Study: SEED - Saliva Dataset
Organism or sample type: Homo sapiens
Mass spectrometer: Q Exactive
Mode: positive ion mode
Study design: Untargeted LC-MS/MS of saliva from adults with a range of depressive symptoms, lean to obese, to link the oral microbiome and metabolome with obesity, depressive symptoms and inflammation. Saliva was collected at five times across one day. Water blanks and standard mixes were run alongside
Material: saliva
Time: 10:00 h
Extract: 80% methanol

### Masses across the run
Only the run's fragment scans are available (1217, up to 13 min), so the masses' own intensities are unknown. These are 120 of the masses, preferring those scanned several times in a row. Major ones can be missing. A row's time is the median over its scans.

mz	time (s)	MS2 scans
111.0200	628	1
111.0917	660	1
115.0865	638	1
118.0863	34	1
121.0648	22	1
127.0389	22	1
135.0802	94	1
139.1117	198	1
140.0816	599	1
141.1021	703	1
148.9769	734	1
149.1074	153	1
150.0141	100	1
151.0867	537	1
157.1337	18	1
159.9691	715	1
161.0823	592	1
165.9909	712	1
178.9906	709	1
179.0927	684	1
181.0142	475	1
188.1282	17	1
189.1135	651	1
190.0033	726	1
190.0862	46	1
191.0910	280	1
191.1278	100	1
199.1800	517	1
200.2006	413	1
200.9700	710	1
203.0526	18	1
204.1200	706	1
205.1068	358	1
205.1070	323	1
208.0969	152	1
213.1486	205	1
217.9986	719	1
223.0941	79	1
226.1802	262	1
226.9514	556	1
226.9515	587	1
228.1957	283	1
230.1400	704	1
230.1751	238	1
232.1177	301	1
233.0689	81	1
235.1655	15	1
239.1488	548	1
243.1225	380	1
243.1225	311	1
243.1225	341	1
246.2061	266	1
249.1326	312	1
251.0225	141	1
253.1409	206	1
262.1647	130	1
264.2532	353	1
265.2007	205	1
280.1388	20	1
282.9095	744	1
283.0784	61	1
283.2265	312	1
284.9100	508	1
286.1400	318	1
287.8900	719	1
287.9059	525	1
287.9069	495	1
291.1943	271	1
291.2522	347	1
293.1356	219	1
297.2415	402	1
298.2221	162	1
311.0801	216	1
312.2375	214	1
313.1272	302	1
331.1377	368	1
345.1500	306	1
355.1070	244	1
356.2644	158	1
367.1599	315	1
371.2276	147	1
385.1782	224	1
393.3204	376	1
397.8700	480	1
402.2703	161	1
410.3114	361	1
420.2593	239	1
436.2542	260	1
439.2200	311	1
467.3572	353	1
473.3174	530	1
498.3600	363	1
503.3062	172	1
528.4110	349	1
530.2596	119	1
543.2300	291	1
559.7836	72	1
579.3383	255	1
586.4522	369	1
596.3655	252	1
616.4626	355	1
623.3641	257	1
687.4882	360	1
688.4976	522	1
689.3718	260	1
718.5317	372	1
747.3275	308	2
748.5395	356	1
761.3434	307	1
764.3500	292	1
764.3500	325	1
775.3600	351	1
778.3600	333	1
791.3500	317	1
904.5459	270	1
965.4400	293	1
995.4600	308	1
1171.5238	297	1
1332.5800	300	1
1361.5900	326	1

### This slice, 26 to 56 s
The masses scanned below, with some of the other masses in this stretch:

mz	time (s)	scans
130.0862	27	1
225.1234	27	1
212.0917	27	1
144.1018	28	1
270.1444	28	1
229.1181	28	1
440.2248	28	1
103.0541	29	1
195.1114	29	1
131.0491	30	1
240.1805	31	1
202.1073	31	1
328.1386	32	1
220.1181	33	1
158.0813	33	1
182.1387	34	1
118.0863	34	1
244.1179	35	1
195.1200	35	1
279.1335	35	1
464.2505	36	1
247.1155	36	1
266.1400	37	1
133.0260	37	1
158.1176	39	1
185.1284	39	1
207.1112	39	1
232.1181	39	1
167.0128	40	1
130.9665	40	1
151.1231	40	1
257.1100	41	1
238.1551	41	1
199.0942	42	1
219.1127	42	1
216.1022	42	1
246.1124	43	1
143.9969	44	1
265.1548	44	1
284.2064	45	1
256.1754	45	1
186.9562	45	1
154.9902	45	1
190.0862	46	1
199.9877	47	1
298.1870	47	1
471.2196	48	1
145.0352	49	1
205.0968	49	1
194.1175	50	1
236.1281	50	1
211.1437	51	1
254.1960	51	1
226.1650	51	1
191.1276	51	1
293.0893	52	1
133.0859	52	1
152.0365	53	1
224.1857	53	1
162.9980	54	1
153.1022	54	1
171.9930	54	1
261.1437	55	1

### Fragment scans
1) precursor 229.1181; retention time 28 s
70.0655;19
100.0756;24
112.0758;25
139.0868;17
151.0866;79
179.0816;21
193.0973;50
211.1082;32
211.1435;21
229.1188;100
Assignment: Likely formula C10H16N2O4 ([M+H]+, ion C10H17N2O4+).
Assigned peaks:
- m/z 70.0655 C4H8N+ loss of C6H9NO4
- m/z 100.0756 C5H10NO+ loss of C5H7NO3
- m/z 112.0758 C6H10NO+ loss of C4H7NO3
- m/z 139.0868 C7H11N2O+ loss of C3H6O3
- m/z 151.0866 C8H11N2O+ loss of C2H6O3
- m/z 179.0816 C9H11N2O2+
- m/z 193.0973 C10H13N2O2+ loss of 2 H2O
- m/z 211.1082 C10H15N2O3+ loss of H2O
- m/z 229.1188 C10H17N2O4+ precursor

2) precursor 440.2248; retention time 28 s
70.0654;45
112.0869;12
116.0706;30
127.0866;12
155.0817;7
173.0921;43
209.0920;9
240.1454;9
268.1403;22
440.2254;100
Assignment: Likely formula C18H29N7O6 ([M+H]+, ion C18H30N7O6+). Likely class: Polypeptides.
Ranked candidates for C18H29N7O6 [M+H]+:
- N=C(N)NCCCC(NC(=O)C1CCC(=O)N1)C(=O)NCC(=O)N1CCCC1C(=O)O (in silico), p=0.21
- not listed, p=0.79
Assigned peaks:
- m/z 70.0654 C4H8N+
- m/z 112.0869 C5H10N3+
- m/z 116.0706 C5H10NO2+
- m/z 127.0866 C6H11N2O+
- m/z 155.0817 C7H11N2O2+
- m/z 173.0921 C7H13N2O3+
- m/z 209.0920 C10H13N2O3+
- m/z 240.1454 C10H18N5O2+
- m/z 268.1403 C11H18N5O3+ loss of C7H12N2O3
- m/z 440.2254 C18H30N7O6+ precursor

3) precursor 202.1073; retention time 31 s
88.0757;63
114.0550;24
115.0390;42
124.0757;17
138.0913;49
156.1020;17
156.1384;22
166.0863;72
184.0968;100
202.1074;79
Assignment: Composition C9H16NO4+; not identified further.
Assigned peaks:
- m/z 88.0757 C4H10NO+ loss of C5H6O3
- m/z 114.0550 C5H8NO2+ loss of C4H8O2
- m/z 115.0390 C5H7O3+ loss of C4H9NO
- m/z 124.0757 C7H10NO+ loss of C2H6O3
- m/z 138.0913 C8H12NO+ loss of CH2O2 + H2O
- m/z 156.1020 C8H14NO2+ loss of CH2O2
- m/z 166.0863 C9H12NO2+ loss of 2 H2O
- m/z 184.0968 C9H14NO3+ loss of H2O
- m/z 202.1074 C9H16NO4+ precursor

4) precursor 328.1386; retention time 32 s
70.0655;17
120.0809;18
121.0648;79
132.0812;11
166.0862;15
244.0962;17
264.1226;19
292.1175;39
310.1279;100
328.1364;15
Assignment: Likely formula C15H21NO7 ([M+H]+, ion C15H22NO7+).
Assigned peaks:
- m/z 70.0655 C4H8N+
- m/z 120.0809 C8H10N+
- m/z 121.0648 C8H9O+
- m/z 132.0812 C9H10N+ loss of C6H12O7
- m/z 166.0862 C9H12NO2+ loss of C6H10O5
- m/z 244.0962 C14H14NO3+
- m/z 264.1226 C14H18NO4+ loss of CH2O2 + H2O
- m/z 292.1175 C15H18NO5+ loss of 2 H2O
- m/z 310.1279 C15H20NO6+ loss of H2O
- m/z 328.1364 C15H22NO7+ precursor

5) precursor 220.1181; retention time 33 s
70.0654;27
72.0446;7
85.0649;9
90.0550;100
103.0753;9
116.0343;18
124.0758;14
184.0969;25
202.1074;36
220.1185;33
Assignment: [M+H]+ of pantothenic acid (C9H17NO5); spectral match. C(C)(C)(CO)C(O)C(=O)NCCC(=O)O.
Assigned peaks:
- m/z 72.0446 C3H6NO+ loss of C6H12O4
- m/z 85.0649 C5H9O+ loss of C4H9NO4
- m/z 90.0550 C3H8NO2+ loss of C6H10O3
- m/z 103.0753 C5H11O2+ from *C(O)C(C)(C)CO
- m/z 116.0343 C4H6NO3+ from *C(=O)NCCC(=O)O
- m/z 124.0758 C7H10NO+
- m/z 184.0969 C9H14NO3+ loss of 2 H2O
- m/z 202.1074 C9H16NO4+ loss of H2O
- m/z 220.1185 C9H18NO5+ precursor

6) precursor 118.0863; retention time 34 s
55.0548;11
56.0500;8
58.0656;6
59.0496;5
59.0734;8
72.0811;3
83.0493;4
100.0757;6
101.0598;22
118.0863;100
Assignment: [M+H]+ of C5H11NO2. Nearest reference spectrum 5-aminopentanoate, NCCCCC(=O)O; the fit is partial, so an isomer is as likely. Ambiguous: 3-Amino-2,2-dimethylpropanoic acid (CC(C)(CN)C(=O)O) fits too.
Assigned peaks:
- m/z 55.0548 C4H7+ loss of CH5NO2
- m/z 56.0500 C3H6N+ loss of C2H6O2
- m/z 58.0656 C3H8N+ loss of C2H4O2
- m/z 59.0496 C3H7O+ loss of C2H5NO
- m/z 72.0811 C4H10N+ loss of CH2O2
- m/z 83.0493 C5H7O+ loss of H2O + NH3
- m/z 100.0757 C5H10NO+ loss of H2O
- m/z 101.0598 C5H9O2+ loss of NH3
- m/z 118.0863 C5H12NO2+ precursor

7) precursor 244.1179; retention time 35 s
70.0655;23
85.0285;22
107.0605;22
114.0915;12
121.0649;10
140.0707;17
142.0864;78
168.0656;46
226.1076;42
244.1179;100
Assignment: Composition C11H18NO5+; not identified further.
Assigned peaks:
- m/z 70.0655 C4H8N+ loss of C7H10O5
- m/z 85.0285 C4H5O2+ loss of C7H13NO3
- m/z 114.0915 C6H12NO+ loss of C5H6O4
- m/z 121.0649 C8H9O+ loss of C3H9NO4
- m/z 140.0707 C7H10NO2+ loss of C4H8O3
- m/z 142.0864 C7H12NO2+ loss of C4H6O3
- m/z 168.0656 C8H10NO3+ loss of C3H8O2
- m/z 226.1076 C11H16NO4+ loss of H2O
- m/z 244.1179 C11H18NO5+ precursor

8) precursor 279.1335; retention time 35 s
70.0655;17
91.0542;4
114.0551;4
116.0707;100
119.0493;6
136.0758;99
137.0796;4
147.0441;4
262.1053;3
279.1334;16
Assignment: Putatively tyrosyl-proline (C14H18N2O4, [M+H]+): NC(Cc1ccc(O)cc1)C(=O)N1CCCC1C(=O)O.
Assigned peaks:
- m/z 70.0655 C4H8N+ pyrrolinium (proline/pyrrolidine immonium)
- m/z 91.0542 C7H7+ benzyl/tropylium
- m/z 114.0551 C5H8NO2+ from *N1CCCC1C(=O)O
- m/z 116.0707 C5H10NO2+ from *N1CCCC1C(=O)O
- m/z 119.0493 C8H7O+ loss of C6H12N2O3
- m/z 136.0758 C8H10NO+ tyrosine immonium
- m/z 147.0441 C9H7O2+ loss of C5H12N2O2
- m/z 279.1334 C14H19N2O4+ precursor

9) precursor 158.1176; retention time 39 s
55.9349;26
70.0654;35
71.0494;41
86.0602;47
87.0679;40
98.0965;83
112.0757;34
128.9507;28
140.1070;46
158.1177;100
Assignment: Likely formula C8H15NO2 ([M+H]+, ion C8H16NO2+).
Assigned peaks:
- m/z 70.0654 C4H8N+ loss of C4H8O2
- m/z 71.0494 C4H7O+ loss of C4H9NO
- m/z 86.0602 C4H8NO+ loss of C4H8O
- m/z 98.0965 C6H12N+ loss of C2H4O2
- m/z 112.0757 C6H10NO+ loss of C2H6O
- m/z 140.1070 C8H14NO+ loss of H2O
- m/z 158.1177 C8H16NO2+ precursor

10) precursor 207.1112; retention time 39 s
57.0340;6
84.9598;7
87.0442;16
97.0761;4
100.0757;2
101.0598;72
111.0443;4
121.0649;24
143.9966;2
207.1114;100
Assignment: Low-mass fragments fit 121.0649 C8H9O+, 111.0443 C6H7O2+, 101.0598 C5H9O2+, 97.0761 C5H9N2+, 87.0442 C4H7O2+, 57.0340 C3H5O+.

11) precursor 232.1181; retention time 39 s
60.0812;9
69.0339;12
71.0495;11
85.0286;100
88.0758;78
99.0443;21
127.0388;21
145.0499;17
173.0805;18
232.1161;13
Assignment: Composition C10H18NO5+; not identified further.
Assigned peaks:
- m/z 60.0812 C3H10N+ loss of C7H8O5
- m/z 69.0339 C4H5O+ loss of C6H13NO4
- m/z 71.0495 C4H7O+ loss of C6H11NO4
- m/z 85.0286 C4H5O2+ loss of C6H13NO3
- m/z 88.0758 C4H10NO+ loss of C6H8O4
- m/z 99.0443 C5H7O2+ loss of C5H11NO3
- m/z 127.0388 C6H7O3+ loss of C4H11NO2
- m/z 145.0499 C6H9O4+ loss of C4H9NO
- m/z 173.0805 C8H13O4+ loss of C2H5NO
- m/z 232.1161 C10H18NO5+ precursor

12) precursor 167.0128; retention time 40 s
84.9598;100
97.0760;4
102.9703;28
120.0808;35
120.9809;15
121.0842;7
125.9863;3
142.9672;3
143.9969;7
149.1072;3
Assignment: Reads as calcium adduct ion (CaC5H7N2O2+).

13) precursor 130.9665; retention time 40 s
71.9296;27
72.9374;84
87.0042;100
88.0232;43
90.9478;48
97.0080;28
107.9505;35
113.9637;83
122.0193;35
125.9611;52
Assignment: Reads as iron adduct ion (FeC2H5NO2+).

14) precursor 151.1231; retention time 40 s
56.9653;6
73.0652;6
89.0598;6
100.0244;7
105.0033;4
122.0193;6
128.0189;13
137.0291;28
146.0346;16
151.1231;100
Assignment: Ion formula probably C9H15N2+. A better scan would help confirm this.

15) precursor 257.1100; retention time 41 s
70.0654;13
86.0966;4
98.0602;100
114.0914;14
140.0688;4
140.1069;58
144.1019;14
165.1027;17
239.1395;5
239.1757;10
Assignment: Low-mass fragments fit 144.1019 C7H14NO2+, 114.0914 C6H12NO+, 98.0602 C5H8NO+, 70.0654 C4H8N+.

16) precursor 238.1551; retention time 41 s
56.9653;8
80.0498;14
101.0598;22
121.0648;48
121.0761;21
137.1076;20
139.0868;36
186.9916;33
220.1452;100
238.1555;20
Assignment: Ion formula probably C12H20N3O2+.
Assigned peaks:
- m/z 80.0498 C5H6N+ loss of C7H14N2O2
- m/z 101.0598 C5H9O2+ loss of C7H11N3
- m/z 121.0648 C8H9O+ loss of C4H11N3O
- m/z 121.0761 C7H9N2+ loss of C5H11NO2
- m/z 137.1076 C8H13N2+ loss of C4H7NO2
- m/z 139.0868 C7H11N2O+ loss of C5H9NO
- m/z 220.1452 C12H18N3O+ loss of H2O
- m/z 238.1555 C12H20N3O2+ precursor

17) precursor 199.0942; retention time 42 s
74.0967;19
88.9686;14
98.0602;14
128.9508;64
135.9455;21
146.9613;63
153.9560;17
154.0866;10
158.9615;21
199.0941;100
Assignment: Ion formula probably C8H16NaO4+. Another ion of the same compound would help confirm this. Some main peaks are unassigned, so the spectrum may be mixed.

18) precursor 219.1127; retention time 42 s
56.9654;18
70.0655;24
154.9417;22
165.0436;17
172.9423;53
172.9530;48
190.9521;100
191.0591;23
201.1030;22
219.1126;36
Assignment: Ion formula probably C12H15N2O2+. Some main peaks are unassigned, so the spectrum may be mixed.

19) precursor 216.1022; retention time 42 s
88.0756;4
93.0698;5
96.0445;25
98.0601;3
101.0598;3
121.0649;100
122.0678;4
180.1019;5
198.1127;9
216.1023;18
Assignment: Ion formula probably C13H14NO2+.
Assigned peaks:
- m/z 93.0698 C7H9+ loss of C6H5NO2
- m/z 96.0445 C5H6NO+ loss of C8H8O
- m/z 121.0649 C8H9O+ loss of C5H5NO
- m/z 216.1023 C13H14NO2+ precursor

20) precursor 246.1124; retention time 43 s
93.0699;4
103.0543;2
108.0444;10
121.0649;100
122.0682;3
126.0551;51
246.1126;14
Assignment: Ion formula probably C14H16NO3+.
Assigned peaks:
- m/z 93.0699 C7H9+ loss of C7H7NO3
- m/z 108.0444 C6H6NO+ loss of C8H10O2
- m/z 121.0649 C8H9O+ loss of C6H7NO2
- m/z 126.0551 C6H8NO2+ loss of C8H8O
- m/z 246.1126 C14H16NO3+ precursor

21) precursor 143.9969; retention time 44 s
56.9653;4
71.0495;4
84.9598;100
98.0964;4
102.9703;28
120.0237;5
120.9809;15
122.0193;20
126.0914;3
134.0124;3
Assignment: Likely inorganic or metal-containing ion. A better scan would help confirm this.

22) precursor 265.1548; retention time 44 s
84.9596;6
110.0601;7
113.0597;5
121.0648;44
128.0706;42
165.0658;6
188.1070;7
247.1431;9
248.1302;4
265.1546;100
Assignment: Composition C14H21N2O3+; not identified further.
Assigned peaks:
- m/z 110.0601 C6H8NO+ loss of C8H13NO2
- m/z 113.0597 C6H9O2+ loss of C8H12N2O
- m/z 121.0648 C8H9O+ loss of C6H12N2O2
- m/z 128.0706 C6H10NO2+ loss of C8H11NO
- m/z 165.0658 C8H9N2O2+ loss of C6H12O
- m/z 188.1070 C12H14NO+ loss of C2H7NO2
- m/z 265.1546 C14H21N2O3+ precursor

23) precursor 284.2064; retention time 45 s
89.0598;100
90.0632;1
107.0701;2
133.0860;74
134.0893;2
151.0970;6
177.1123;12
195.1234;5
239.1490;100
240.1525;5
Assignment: [M+NH4]+ of C12H26O6; best candidate, uncertain: 3,6,9,12,15-Pentaoxaheptadecan-1-ol, CCOCCOCCOCCOCCOCCO. Likely class: Organooxygen compounds.
Ranked candidates for C12H26O6 [M+NH4]+:
- 3,6,9,12,15-Pentaoxaheptadecan-1-ol, CCOCCOCCOCCOCCOCCO, p=0.55
- not listed, p=0.45
Assigned peaks:
- m/z 89.0598 C4H9O2+
- m/z 133.0860 C6H13O3+
- m/z 151.0970 C6H15O4+ loss of C6H15NO2
- m/z 195.1234 C8H19O5+ loss of C4H11NO
- m/z 239.1490 C10H23O6+ loss of C2H7N

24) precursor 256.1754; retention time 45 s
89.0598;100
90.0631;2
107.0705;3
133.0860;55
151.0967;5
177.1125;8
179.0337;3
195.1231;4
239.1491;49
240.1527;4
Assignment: [M+NH4]+ of C10H22O6; probably pentaethylene glycol, OCCOCCOCCOCCOCCO or a near isomer.
Ranked candidates for C10H22O6 [M+NH4]+:
- pentaethylene glycol, OCCOCCOCCOCCOCCO, p=0.46
- not listed, p=0.54
Assigned peaks:
- m/z 89.0598 C4H9O2+
- m/z 133.0860 C6H13O3+
- m/z 151.0967 C6H15O4+ loss of C4H11NO2
- m/z 177.1125 C8H17O4+
- m/z 239.1491 C10H23O6+ loss of NH3

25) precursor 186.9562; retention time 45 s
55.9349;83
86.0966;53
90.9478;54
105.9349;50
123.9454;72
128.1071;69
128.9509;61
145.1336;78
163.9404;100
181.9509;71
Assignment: Likely inorganic or metal-containing ion.

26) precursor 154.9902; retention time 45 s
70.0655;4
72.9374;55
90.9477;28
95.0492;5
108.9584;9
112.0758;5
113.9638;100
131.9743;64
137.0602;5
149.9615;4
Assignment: Likely inorganic or metal-containing ion.

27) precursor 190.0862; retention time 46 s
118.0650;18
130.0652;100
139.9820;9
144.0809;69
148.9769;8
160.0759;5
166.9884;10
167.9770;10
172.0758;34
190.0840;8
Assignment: Likely formula C11H11NO2 ([M+H]+, ion C11H12NO2+). Likely class: Indoles and derivatives.
Ranked candidates for C11H11NO2 [M+H]+:
- 2-hydroxy-3-(1H-indol-3-yl)propanal, O=CC(O)Cc1c[nH]c2ccccc12, p=0.25
- 2-hydroxy-3-(1H-indol-2-yl)propanal, O=CC(O)Cc1cc2ccccc2[nH]1, p=0.05
- not listed, p=0.70
Assigned peaks:
- m/z 118.0650 C8H8N+ loss of C3H4O2
- m/z 130.0652 C9H8N+ loss of C2H4O2
- m/z 144.0809 C10H10N+ loss of CH2O2
- m/z 160.0759 C10H10NO+ loss of CH2O
- m/z 172.0758 C11H10NO+ loss of H2O

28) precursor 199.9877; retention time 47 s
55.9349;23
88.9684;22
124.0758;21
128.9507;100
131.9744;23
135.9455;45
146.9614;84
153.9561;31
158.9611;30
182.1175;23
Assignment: Likely inorganic or metal-containing ion.

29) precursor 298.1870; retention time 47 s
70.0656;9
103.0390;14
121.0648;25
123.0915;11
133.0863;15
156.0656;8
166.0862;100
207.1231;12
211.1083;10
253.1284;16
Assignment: Neutral losses: C2H7N to 253.1284, C3H9NO2 to 207.1231. Low-mass fragments fit 133.0863 C6H13O3+, 123.0915 C7H11N2+, 121.0648 C8H9O+, 70.0656 C4H8N+. Commonly read as 133.0863 (polyethylene glycol unit), though other structures fit. Tentative formulas, best first: C12H28NO7+ 0.29.

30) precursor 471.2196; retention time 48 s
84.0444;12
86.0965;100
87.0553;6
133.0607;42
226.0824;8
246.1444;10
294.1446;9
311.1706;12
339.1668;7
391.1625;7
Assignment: Likely formula C19H30N6O8 ([M+H]+, ion C19H31N6O8+). Likely class: Polypeptides.
Ranked candidates for C19H30N6O8 [M+H]+:
- CC(C)CC(NC(=O)C(CC(N)=O)NC(=O)C1CCC(=O)N1)C(=O)NC(CC(N)=O)C(=O)O (in silico), p=0.20
- not listed, p=0.80
Assigned peaks:
- m/z 84.0444 C4H6NO+
- m/z 86.0965 C5H12N+
- m/z 87.0553 C3H7N2O+
- m/z 133.0607 C4H9N2O3+
- m/z 226.0824 C9H12N3O4+
- m/z 246.1444 C10H20N3O4+
- m/z 294.1446 C14H20N3O4+ loss of C5H11N3O4
- m/z 339.1668 C15H23N4O5+ loss of C4H8N2O3
- m/z 391.1625 C18H23N4O6+

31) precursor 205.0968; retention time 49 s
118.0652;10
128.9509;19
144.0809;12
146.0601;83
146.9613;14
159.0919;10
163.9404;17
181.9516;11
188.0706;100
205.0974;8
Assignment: [M+H]+ of C11H12N2O2, probably Tryptophan, NC(Cc1c[nH]c2ccccc12)C(=O)O. Likely class: Indoles and derivatives.
Ranked candidates for C11H12N2O2 [M+H]+:
- Tryptophan, NC(Cc1c[nH]c2ccccc12)C(=O)O, p=0.82
- not listed, p=0.18
Assigned peaks:
- m/z 118.0652 C8H8N+ from *c1c[nH]c2ccccc12
- m/z 144.0809 C10H10N+ loss of CH3NO2
- m/z 146.0601 C9H8NO+ loss of C2H5NO
- m/z 159.0919 C10H11N2+ tryptophan immonium
- m/z 188.0706 C11H10NO2+ loss of NH3
- m/z 205.0974 C11H13N2O2+ precursor

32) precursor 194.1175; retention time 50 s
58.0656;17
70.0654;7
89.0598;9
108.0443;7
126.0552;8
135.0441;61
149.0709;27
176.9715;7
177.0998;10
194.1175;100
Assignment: Likely formula C11H15NO2 ([M+H]+, ion C11H16NO2+).
Assigned peaks:
- m/z 58.0656 C3H8N+ loss of C8H8O2
- m/z 70.0654 C4H8N+ loss of C7H8O2
- m/z 108.0443 C6H6NO+ loss of C5H10O
- m/z 126.0552 C6H8NO2+ loss of C5H8
- m/z 135.0441 C8H7O2+ loss of C3H9N
- m/z 194.1175 C11H16NO2+ precursor

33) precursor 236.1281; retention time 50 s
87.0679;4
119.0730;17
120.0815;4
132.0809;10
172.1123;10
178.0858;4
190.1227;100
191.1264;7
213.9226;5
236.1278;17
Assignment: Likely formula C13H17NO3 ([M+H]+, ion C13H18NO3+). Likely class: Carboxylic acids and derivatives.
Ranked candidates for C13H17NO3 [M+H]+:
- CC(=O)C(C)NC(Cc1ccccc1)C(=O)O (in silico), p=0.19
- not listed, p=0.81
Assigned peaks:
- m/z 119.0730 C8H9N+•
- m/z 132.0809 C9H10N+ loss of C4H8O3
- m/z 172.1123 C12H14N+ loss of CH2O2 + H2O
- m/z 190.1227 C12H16NO+ loss of CH2O2
- m/z 236.1278 C13H18NO3+ precursor

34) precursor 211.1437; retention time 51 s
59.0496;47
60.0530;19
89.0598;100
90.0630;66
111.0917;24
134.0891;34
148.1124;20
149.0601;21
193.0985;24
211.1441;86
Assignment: Likely formula C11H18N2O2 ([M+H]+, ion C11H19N2O2+). A better scan would help confirm this.
Assigned peaks:
- m/z 59.0496 C3H7O+ loss of C8H12N2O
- m/z 111.0917 C6H11N2+ loss of C5H8O2
- m/z 148.1124 C10H14N+ loss of CH5NO2
- m/z 211.1441 C11H19N2O2+ precursor

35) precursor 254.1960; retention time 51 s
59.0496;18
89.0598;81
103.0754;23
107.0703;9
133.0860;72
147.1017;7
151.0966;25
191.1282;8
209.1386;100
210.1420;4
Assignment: Likely formula C11H24O5 ([M+NH4]+, ion C11H28NO5+).
Ranked candidates for C11H24O5 [M+NH4]+:
- 2-[2-[2-(1-ethoxypropan-2-yloxy)ethoxy]ethoxy]ethanol, CCOCC(C)OCCOCCOCCO, p=0.15
- CCOC(C)COCCOCCOCCO (in silico), p=0.07
- not listed, p=0.78
Assigned peaks:
- m/z 59.0496 C3H7O+
- m/z 89.0598 C4H9O2+
- m/z 103.0754 C5H11O2+
- m/z 107.0703 C4H11O3+ loss of C7H17NO2
- m/z 133.0860 C6H13O3+
- m/z 151.0966 C6H15O4+ loss of C5H13NO
- m/z 191.1282 C9H19O4+
- m/z 209.1386 C9H21O5+ loss of C2H7N

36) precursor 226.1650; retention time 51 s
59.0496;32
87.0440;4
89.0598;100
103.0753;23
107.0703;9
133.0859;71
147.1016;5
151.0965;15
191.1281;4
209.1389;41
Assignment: Likely formula C9H20O5 ([M+NH4]+, ion C9H24NO5+).
Ranked candidates for C9H20O5 [M+NH4]+:
- COCCOCCOCCOCCO, p=0.45
- 3-[2-[2-(2-hydroxyethoxy)ethoxy]ethoxy]propan-1-ol, OCCCOCCOCCOCCO (in silico), p=0.05
- 1-[2-[2-(2-hydroxyethoxy)ethoxy]ethoxy]propan-2-ol, CC(O)COCCOCCOCCO (in silico), p=0.03
- not listed, p=0.47
Assigned peaks:
- m/z 59.0496 C3H7O+
- m/z 89.0598 C4H9O2+
- m/z 103.0753 C5H11O2+
- m/z 107.0703 C4H11O3+ loss of C5H13NO2
- m/z 133.0859 C6H13O3+
- m/z 147.1016 C7H15O3+
- m/z 151.0965 C6H15O4+ loss of C3H9NO
- m/z 209.1389 C9H21O5+ loss of NH3

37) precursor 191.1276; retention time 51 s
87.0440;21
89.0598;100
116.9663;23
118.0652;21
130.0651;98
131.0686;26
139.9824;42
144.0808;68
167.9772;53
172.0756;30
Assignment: Ion formula probably C9H19O4+. Some main peaks are unassigned, so the spectrum may be mixed.

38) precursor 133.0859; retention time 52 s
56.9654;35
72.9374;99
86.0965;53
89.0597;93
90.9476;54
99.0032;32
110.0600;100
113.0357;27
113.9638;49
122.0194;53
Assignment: Low-mass fragments fit 89.0597 C4H9O2+. Commonly read as 89.0597 (polyethylene glycol unit), though other structures fit.

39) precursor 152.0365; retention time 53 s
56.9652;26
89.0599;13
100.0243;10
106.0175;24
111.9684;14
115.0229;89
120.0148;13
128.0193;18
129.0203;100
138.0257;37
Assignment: Low-mass fragments fit 89.0599 C4H9O2+.

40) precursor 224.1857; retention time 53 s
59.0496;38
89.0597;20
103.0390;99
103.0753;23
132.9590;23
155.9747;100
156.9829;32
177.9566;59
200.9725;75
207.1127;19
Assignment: Ion formula probably C10H26NO4+. A better scan would help confirm this. Some main peaks are unassigned, so the spectrum may be mixed.

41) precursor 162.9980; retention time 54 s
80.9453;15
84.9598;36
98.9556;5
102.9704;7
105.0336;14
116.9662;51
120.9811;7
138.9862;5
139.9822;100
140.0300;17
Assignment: Likely inorganic or metal-containing ion. A better scan would help confirm this.

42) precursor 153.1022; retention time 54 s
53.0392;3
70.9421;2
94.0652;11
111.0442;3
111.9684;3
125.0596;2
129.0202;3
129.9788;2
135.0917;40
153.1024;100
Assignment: Likely formula C8H12N2O ([M+H]+, ion C8H13N2O+).
Ranked candidates for C8H12N2O [M+H]+:
- (3,5,6-trimethylpyrazin-2-yl)methanol, Cc1nc(C)c(CO)nc1C, p=0.41
- (2,4,6-trimethylpyrimidin-5-yl)methanol, Cc1nc(C)c(CO)c(C)n1, p=0.09
- not listed, p=0.50
Assigned peaks:
- m/z 53.0392 C4H5+ loss of C4H8N2O
- m/z 94.0652 C6H8N+ loss of C2H5NO
- m/z 135.0917 C8H11N2+ loss of H2O
- m/z 153.1024 C8H13N2O+ precursor

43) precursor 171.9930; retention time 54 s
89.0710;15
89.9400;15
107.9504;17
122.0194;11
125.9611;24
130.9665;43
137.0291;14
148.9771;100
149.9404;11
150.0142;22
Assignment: Likely inorganic or metal-containing ion.

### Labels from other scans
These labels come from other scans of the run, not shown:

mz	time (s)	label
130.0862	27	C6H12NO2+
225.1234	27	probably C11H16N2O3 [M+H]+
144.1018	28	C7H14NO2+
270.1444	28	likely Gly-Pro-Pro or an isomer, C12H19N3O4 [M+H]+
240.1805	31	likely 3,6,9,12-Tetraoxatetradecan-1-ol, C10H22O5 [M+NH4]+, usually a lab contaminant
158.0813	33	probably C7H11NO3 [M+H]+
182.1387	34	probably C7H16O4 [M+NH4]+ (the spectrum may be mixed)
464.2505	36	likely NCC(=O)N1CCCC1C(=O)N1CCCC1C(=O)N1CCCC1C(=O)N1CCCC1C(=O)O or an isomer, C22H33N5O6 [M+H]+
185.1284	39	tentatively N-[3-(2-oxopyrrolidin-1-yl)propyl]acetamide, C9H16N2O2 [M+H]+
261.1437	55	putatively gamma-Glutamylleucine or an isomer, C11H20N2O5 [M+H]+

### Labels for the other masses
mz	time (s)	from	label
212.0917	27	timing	probably [M+H-NH3]+ of the molecule that gives 229.1181 (C10H16N2O4)
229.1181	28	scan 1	probably C10H16N2O4 [M+H]+
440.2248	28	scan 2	probably C18H29N7O6 [M+H]+
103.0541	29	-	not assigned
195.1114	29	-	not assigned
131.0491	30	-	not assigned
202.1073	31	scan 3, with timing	probably [M+H-H2O]+ of the molecule that gives 220.1181 (putatively pantothenic acid)
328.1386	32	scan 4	probably C15H21NO7 [M+H]+
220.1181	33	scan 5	putatively pantothenic acid, C9H17NO5 [M+H]+
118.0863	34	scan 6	tentatively 5-aminopentanoate or an isomer, C5H11NO2 [M+H]+
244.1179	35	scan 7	C11H18NO5+
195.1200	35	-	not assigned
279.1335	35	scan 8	putatively tyrosyl-proline, C14H18N2O4 [M+H]+
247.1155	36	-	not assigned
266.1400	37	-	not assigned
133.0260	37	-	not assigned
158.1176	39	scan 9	probably C8H15NO2 [M+H]+
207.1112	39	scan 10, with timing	probably [M+Na]+ of the molecule that gives 185.1284 (tentatively N-[3-(2-oxopyrrolidin-1-yl)propyl]acetamide)
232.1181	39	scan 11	C10H18NO5+
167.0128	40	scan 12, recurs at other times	probably a calcium adduct ion (perhaps background, or a peak's tail)
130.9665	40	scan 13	probably an iron adduct ion
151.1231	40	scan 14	tentatively C9H15N2+
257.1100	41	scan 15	not assigned
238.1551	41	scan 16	tentatively C12H20N3O2+
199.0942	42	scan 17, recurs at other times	tentatively C8H16NaO4+ (the spectrum may be mixed) (perhaps background, or a peak's tail)
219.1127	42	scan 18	tentatively C12H15N2O2+ (the spectrum may be mixed)
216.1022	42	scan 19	tentatively C13H14NO2+
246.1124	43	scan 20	tentatively C14H16NO3+
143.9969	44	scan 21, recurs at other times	probably an inorganic or metal-containing ion (perhaps background, or a peak's tail)
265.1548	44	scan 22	C14H21N2O3+
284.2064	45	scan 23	tentatively 3,6,9,12,15-Pentaoxaheptadecan-1-ol, C12H26O6 [M+NH4]+, usually a lab contaminant
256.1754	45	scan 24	likely pentaethylene glycol or an isomer, C10H22O6 [M+NH4]+, usually a lab contaminant
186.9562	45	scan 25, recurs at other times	probably an inorganic or metal-containing ion (perhaps background, or a peak's tail)
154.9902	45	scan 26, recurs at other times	probably an inorganic or metal-containing ion (perhaps background, or a peak's tail)
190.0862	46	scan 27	probably C11H11NO2 [M+H]+
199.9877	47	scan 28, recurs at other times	probably an inorganic or metal-containing ion (perhaps background, or a peak's tail)
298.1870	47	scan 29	not assigned
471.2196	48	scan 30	probably C19H30N6O8 [M+H]+
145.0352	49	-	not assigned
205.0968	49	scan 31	likely Tryptophan, C11H12N2O2 [M+H]+
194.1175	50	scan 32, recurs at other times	probably C11H15NO2 [M+H]+ (perhaps background, or a peak's tail)
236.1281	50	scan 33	probably C13H17NO3 [M+H]+
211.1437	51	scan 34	probably C11H18N2O2 [M+H]+
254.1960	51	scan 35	probably C11H24O5 [M+NH4]+
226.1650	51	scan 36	probably C9H20O5 [M+NH4]+
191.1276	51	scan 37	tentatively C9H19O4+ (the spectrum may be mixed)
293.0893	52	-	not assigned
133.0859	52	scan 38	not assigned
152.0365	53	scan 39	not assigned
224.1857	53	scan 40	tentatively C10H26NO4+ (the spectrum may be mixed)
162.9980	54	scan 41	probably an inorganic or metal-containing ion
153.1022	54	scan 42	probably C8H12N2O [M+H]+
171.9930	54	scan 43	probably an inorganic or metal-containing ion

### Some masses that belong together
- At 28 s, 2 masses probably come from one molecule, C10H16N2O4: 229.1181 [M+H]+ and 212.0917 [M+H-NH3]+.
- At 33 s, 2 masses probably come from one molecule, putatively pantothenic acid (C9H17NO5): 220.1181 [M+H]+ and 202.1073 [M+H-H2O]+.
- At 39 s, 2 masses probably come from one molecule, tentatively N-[3-(2-oxopyrrolidin-1-yl)propyl]acetamide (C9H16N2O2): 185.1284 [M+H]+ and 207.1112 [M+Na]+.